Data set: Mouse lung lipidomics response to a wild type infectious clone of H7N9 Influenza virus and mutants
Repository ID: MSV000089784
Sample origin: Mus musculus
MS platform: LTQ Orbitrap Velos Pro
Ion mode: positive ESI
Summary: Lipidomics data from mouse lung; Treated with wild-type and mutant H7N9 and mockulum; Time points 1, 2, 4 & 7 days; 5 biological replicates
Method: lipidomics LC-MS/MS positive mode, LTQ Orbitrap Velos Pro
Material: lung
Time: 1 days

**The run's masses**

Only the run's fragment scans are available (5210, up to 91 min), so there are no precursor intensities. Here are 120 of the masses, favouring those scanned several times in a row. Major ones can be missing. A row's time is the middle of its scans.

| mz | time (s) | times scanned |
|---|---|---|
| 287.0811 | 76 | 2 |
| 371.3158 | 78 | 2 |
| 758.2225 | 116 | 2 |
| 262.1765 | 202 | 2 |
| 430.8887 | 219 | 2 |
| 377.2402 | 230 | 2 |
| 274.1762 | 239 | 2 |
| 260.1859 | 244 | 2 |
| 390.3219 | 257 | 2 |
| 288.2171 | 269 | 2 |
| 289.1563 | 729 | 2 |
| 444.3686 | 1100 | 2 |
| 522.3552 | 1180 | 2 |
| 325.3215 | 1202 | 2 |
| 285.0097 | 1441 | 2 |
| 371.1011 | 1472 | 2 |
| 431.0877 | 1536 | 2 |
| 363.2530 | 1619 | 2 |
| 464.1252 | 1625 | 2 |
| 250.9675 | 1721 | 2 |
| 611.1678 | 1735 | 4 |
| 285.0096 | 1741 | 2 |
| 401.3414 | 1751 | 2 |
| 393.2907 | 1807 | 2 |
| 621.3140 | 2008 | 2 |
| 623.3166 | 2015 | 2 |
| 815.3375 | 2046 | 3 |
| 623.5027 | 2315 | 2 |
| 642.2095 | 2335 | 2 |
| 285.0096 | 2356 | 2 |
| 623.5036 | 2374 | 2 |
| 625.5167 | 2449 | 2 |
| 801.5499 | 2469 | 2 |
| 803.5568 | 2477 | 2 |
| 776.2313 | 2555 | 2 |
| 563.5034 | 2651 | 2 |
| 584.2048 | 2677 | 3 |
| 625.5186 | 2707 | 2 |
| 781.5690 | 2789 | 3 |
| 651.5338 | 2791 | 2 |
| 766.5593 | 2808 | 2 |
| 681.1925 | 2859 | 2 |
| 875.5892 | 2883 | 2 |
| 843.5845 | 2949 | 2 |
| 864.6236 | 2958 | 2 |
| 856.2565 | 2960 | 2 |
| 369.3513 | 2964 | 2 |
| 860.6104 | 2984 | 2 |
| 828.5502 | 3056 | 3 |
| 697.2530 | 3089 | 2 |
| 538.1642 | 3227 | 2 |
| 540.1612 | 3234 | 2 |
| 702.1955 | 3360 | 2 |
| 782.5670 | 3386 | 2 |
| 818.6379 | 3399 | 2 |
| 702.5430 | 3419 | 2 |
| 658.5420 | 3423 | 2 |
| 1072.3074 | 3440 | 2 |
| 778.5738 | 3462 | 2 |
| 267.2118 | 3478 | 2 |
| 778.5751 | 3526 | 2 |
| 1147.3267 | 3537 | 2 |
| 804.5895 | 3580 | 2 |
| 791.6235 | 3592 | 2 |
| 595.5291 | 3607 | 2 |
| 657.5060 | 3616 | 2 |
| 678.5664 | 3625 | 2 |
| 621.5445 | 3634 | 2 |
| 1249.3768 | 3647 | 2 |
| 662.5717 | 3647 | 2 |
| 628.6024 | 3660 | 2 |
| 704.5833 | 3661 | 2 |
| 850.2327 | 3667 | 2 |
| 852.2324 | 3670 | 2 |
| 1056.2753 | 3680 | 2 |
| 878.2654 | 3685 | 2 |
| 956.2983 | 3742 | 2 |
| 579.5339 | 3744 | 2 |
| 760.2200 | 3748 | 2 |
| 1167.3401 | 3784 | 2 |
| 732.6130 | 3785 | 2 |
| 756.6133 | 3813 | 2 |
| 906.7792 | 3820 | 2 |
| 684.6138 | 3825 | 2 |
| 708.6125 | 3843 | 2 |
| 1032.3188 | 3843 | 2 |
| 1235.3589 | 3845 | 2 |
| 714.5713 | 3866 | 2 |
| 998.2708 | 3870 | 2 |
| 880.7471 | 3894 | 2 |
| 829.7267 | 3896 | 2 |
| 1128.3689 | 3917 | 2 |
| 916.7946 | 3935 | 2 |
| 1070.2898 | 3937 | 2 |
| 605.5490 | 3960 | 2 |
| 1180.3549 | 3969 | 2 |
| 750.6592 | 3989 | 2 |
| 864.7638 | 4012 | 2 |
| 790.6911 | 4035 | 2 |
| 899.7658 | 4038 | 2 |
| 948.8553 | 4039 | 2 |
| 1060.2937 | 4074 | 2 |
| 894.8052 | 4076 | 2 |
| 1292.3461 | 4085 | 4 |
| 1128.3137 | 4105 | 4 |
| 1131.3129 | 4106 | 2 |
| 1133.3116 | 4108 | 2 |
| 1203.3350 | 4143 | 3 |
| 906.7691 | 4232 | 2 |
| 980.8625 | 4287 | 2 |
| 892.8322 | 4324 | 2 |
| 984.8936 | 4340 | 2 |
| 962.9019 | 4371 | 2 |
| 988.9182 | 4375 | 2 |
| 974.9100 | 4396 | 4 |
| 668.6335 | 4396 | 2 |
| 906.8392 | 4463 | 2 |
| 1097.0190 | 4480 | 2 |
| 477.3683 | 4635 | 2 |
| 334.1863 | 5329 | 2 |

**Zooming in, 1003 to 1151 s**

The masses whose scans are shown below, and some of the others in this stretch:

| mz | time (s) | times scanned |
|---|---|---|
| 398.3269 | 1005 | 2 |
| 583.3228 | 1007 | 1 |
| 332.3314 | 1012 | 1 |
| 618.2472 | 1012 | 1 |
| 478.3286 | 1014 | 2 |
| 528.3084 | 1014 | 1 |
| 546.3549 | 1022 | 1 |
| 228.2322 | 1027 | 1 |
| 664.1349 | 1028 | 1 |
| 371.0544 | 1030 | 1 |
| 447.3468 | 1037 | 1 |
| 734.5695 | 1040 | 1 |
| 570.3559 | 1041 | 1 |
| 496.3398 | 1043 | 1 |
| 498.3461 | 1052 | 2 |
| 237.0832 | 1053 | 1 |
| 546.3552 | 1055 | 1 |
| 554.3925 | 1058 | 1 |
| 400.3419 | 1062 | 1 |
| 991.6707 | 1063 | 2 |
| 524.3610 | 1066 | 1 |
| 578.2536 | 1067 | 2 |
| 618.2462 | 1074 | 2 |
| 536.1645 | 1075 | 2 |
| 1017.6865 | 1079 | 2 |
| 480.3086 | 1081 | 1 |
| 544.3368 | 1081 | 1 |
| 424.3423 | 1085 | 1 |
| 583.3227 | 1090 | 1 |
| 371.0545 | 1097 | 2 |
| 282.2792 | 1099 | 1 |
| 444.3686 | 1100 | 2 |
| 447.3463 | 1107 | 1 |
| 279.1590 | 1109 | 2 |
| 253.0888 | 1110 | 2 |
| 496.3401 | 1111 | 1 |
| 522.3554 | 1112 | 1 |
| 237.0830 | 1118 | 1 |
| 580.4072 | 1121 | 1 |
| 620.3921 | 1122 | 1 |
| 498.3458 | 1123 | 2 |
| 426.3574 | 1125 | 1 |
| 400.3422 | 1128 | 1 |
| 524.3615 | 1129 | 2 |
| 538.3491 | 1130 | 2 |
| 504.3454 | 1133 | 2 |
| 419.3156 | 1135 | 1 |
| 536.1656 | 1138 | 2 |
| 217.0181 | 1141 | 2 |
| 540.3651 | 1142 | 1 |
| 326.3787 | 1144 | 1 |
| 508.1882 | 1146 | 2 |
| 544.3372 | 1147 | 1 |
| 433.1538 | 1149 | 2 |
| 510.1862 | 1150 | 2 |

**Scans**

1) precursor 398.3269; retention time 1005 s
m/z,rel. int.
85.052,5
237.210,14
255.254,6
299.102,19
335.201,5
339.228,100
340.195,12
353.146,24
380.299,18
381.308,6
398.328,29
Ion formula C23H44NO4+; adduct and structure open. This scan alone may not settle the call. Much of the strong signal is not assigned to this ion.

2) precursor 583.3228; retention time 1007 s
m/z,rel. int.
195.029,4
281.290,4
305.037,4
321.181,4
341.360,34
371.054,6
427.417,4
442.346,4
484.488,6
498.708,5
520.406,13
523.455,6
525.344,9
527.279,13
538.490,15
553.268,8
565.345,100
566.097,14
Best ion formula, uncertain: C32H48NaO8+. This scan alone may not settle the call. Much of the strong signal is not assigned to this ion.

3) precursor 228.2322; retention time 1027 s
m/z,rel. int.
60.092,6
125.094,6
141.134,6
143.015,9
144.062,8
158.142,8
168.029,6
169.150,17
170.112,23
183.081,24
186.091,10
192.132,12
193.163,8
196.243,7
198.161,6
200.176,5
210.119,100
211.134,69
Best ion formula, uncertain: C14H30NO+. Much of the strong signal is not assigned to this ion.

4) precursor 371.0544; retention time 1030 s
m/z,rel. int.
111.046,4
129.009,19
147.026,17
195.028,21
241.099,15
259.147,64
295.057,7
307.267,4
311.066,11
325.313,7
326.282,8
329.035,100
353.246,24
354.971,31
Reads as metal adduct ion. This scan alone may not settle the call.

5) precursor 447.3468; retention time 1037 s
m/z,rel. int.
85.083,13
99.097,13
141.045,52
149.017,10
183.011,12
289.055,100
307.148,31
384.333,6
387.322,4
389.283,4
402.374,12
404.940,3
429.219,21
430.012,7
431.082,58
Best ion formula, uncertain: C28H47O4+. This scan alone may not settle the call. Much of the strong signal is not assigned to this ion.

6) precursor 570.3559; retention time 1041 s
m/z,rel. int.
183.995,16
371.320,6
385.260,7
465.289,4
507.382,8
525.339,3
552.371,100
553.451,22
Ion formula C30H53NO7P+; adduct and structure open. This scan alone may not settle the call. Much of the strong signal is not assigned to this ion.

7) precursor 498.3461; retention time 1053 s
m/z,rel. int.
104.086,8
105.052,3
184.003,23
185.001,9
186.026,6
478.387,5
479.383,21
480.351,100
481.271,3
Best ion formula, uncertain: C24H51NO7P+. What was isolated is the M+2 isotope of that ion.

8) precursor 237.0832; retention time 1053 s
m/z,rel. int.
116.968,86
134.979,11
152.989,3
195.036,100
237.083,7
Reads as inorganic or metal-containing ion.

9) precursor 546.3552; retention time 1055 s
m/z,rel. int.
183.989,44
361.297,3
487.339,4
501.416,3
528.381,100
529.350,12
Ion formula C28H53NO7P+; adduct and structure open. This scan alone may not settle the call. Much of the strong signal is not assigned to this ion.

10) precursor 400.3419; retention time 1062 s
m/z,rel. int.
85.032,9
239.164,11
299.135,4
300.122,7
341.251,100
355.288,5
Ion formula C23H46NO4+; adduct and structure open. This scan alone may not settle the call. Much of the strong signal is not assigned to this ion.

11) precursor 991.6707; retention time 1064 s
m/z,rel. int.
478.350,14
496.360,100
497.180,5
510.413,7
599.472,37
Ion formula C48H101N2O14P2+; adduct and structure open. This scan alone may not settle the call.
Peaks:
  m/z 510.413 C30H56NO5+

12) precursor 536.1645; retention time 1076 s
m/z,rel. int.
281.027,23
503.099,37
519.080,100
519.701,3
Reads as siloxane background ion. This scan alone may not settle the call.

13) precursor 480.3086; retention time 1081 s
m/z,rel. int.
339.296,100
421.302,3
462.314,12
Best ion formula, uncertain: C23H47NO7P+.

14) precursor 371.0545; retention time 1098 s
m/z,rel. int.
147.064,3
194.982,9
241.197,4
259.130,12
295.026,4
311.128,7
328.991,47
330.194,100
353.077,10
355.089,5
Reads as metal adduct ion. This scan alone may not settle the call.

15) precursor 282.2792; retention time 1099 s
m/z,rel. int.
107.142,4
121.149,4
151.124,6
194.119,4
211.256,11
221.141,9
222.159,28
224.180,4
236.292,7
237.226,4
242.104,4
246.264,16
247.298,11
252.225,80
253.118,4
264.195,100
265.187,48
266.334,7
Best ion formula, uncertain: C18H36NO+. Much of the strong signal is not assigned to this ion.

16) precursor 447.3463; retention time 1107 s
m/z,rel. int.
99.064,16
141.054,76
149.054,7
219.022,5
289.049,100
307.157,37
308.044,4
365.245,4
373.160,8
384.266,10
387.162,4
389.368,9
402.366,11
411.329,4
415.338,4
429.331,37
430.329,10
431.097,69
Best ion formula, uncertain: C28H47O4+. This scan alone may not settle the call. Much of the strong signal is not assigned to this ion.

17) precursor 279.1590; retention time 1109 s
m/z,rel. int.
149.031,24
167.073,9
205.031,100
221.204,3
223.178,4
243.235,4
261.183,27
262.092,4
Ion formula C16H23O4+; adduct and structure open. This scan alone may not settle the call. Much of the strong signal is not assigned to this ion.

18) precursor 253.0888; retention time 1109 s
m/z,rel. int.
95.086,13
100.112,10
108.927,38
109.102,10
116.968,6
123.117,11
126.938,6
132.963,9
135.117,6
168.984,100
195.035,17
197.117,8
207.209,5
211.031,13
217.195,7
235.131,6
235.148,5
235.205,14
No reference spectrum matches. No formula scored well. Small ions: 135.117 C10H15+, 123.117 C9H15+, 109.102 C8H13+, 95.086 C7H11+.

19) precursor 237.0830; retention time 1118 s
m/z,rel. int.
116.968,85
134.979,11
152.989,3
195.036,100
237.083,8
Reads as inorganic or metal-containing ion.

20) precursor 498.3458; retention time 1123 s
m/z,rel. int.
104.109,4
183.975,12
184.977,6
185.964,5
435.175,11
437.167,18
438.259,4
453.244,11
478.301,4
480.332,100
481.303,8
Best ion formula, uncertain: C24H51NO7P+. What was isolated is the M+2 isotope of that ion.

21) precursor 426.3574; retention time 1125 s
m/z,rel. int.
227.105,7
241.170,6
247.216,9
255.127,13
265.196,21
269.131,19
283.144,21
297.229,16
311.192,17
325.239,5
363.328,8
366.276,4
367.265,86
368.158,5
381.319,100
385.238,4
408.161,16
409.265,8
Best ion formula, uncertain: C25H48NO4+. This scan alone may not settle the call. Much of the strong signal is not assigned to this ion.

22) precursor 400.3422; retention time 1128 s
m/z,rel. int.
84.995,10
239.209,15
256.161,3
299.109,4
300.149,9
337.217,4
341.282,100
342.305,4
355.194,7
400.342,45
Ion formula C23H46NO4+; adduct and structure open. This scan alone may not settle the call. Much of the strong signal is not assigned to this ion.

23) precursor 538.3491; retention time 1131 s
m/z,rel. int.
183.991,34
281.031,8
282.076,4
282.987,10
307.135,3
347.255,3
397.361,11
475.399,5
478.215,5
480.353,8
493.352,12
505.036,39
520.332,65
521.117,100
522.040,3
Ion formula C26H53NO8P+; adduct and structure open. This scan alone may not settle the call. Much of the strong signal is not assigned to this ion.

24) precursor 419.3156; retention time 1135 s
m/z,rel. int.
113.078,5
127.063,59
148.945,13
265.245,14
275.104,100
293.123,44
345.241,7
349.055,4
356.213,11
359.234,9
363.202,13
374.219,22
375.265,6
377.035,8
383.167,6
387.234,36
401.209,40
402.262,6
Best ion formula, uncertain: C26H43O4+. Much of the strong signal is not assigned to this ion.

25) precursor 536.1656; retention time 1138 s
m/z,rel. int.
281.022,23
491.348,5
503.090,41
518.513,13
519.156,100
Reads as siloxane background ion. This scan alone may not settle the call.

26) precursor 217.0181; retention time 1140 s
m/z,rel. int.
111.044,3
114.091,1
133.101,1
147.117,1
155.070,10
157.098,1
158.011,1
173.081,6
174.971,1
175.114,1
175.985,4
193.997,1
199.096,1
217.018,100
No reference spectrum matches. No formula scored well. Small ions: 111.044 C6H7O2+.

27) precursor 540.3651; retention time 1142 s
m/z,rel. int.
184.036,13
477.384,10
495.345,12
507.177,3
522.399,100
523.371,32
Ion formula C26H55NO8P+; adduct and structure open. This scan alone may not settle the call. Much of the strong signal is not assigned to this ion.

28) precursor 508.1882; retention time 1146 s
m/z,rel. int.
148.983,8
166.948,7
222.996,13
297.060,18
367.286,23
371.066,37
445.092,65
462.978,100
Reads as siloxane background ion. This scan alone may not settle the call.

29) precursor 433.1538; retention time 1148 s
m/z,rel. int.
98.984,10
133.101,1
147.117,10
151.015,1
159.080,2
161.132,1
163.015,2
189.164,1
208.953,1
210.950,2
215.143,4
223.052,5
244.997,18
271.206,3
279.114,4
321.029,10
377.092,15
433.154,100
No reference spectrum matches. Ranked ion formulas (unconfirmed): C24H27NaO4P+, score 0.10. Neutral losses: C4H8 to 377.092. Small ions: 161.132 C12H17+, 147.117 C11H15+.

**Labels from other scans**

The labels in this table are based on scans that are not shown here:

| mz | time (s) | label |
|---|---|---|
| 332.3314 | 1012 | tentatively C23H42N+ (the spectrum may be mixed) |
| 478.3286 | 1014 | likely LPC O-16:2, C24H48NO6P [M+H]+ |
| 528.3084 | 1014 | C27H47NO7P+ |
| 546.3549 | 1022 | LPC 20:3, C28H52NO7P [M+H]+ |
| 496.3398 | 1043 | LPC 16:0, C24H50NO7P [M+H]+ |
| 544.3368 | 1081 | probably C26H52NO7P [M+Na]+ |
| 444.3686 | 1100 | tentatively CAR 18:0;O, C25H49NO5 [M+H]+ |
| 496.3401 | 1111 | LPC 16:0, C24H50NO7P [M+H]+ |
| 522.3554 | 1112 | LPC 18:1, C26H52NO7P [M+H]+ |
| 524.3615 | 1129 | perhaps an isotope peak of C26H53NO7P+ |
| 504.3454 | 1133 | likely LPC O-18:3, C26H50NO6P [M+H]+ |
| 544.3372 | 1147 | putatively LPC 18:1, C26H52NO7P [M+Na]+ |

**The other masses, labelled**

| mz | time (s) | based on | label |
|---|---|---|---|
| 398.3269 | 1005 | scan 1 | probably C23H44NO4+ (the spectrum may be mixed) |
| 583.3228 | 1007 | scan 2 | tentatively C32H48NaO8+ (the spectrum may be mixed) |
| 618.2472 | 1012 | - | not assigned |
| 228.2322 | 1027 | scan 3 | tentatively C14H30NO+ (the spectrum may be mixed) |
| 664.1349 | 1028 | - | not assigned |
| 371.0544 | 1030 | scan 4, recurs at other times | probably a metal adduct ion (perhaps background, or a peak's tail) |
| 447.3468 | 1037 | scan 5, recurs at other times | tentatively C28H47O4+ (the spectrum may be mixed) (perhaps background, or a peak's tail) |
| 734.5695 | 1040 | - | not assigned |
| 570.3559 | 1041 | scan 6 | probably C30H53NO7P+ (the spectrum may be mixed) |
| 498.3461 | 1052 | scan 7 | perhaps an isotope peak of C24H51NO7P+ |
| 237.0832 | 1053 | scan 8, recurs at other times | probably an inorganic or metal-containing ion (perhaps background, or a peak's tail) |
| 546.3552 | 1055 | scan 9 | probably C28H53NO7P+ (the spectrum may be mixed) |
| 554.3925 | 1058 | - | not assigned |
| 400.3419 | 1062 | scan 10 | probably C23H46NO4+ (the spectrum may be mixed) |
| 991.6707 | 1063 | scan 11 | probably C48H101N2O14P2+ |
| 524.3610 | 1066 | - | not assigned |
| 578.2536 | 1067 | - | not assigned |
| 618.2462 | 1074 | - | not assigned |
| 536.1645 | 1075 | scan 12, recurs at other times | probably a siloxane background ion (perhaps background, or a peak's tail) |
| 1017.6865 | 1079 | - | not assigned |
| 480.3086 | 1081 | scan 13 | tentatively C23H47NO7P+ |
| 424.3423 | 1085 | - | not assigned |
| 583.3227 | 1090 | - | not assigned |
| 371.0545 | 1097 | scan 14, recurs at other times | probably a metal adduct ion (perhaps background, or a peak's tail) |
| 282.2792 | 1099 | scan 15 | tentatively C18H36NO+ (the spectrum may be mixed) |
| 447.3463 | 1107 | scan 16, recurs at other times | tentatively C28H47O4+ (the spectrum may be mixed) (perhaps background, or a peak's tail) |
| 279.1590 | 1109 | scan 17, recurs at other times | probably C16H23O4+ (the spectrum may be mixed) (perhaps background, or a peak's tail) |
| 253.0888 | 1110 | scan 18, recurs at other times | not assigned (perhaps background, or a peak's tail) |
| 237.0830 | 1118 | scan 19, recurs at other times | probably an inorganic or metal-containing ion (perhaps background, or a peak's tail) |
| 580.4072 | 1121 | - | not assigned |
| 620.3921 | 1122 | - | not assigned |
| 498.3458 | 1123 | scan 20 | perhaps an isotope peak of C24H51NO7P+ |
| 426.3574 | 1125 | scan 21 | tentatively C25H48NO4+ (the spectrum may be mixed) |
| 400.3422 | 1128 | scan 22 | probably C23H46NO4+ (the spectrum may be mixed) |
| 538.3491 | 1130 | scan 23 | probably C26H53NO8P+ (the spectrum may be mixed) |
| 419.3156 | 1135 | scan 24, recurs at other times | tentatively C26H43O4+ (the spectrum may be mixed) (perhaps background, or a peak's tail) |
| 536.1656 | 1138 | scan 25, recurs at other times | probably a siloxane background ion (perhaps background, or a peak's tail) |
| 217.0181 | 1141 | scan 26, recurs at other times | not assigned (perhaps background, or a peak's tail) |
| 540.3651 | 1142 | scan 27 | probably C26H55NO8P+ (the spectrum may be mixed) |
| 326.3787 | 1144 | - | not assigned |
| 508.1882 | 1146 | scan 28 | probably a siloxane background ion |
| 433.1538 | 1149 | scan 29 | not assigned |
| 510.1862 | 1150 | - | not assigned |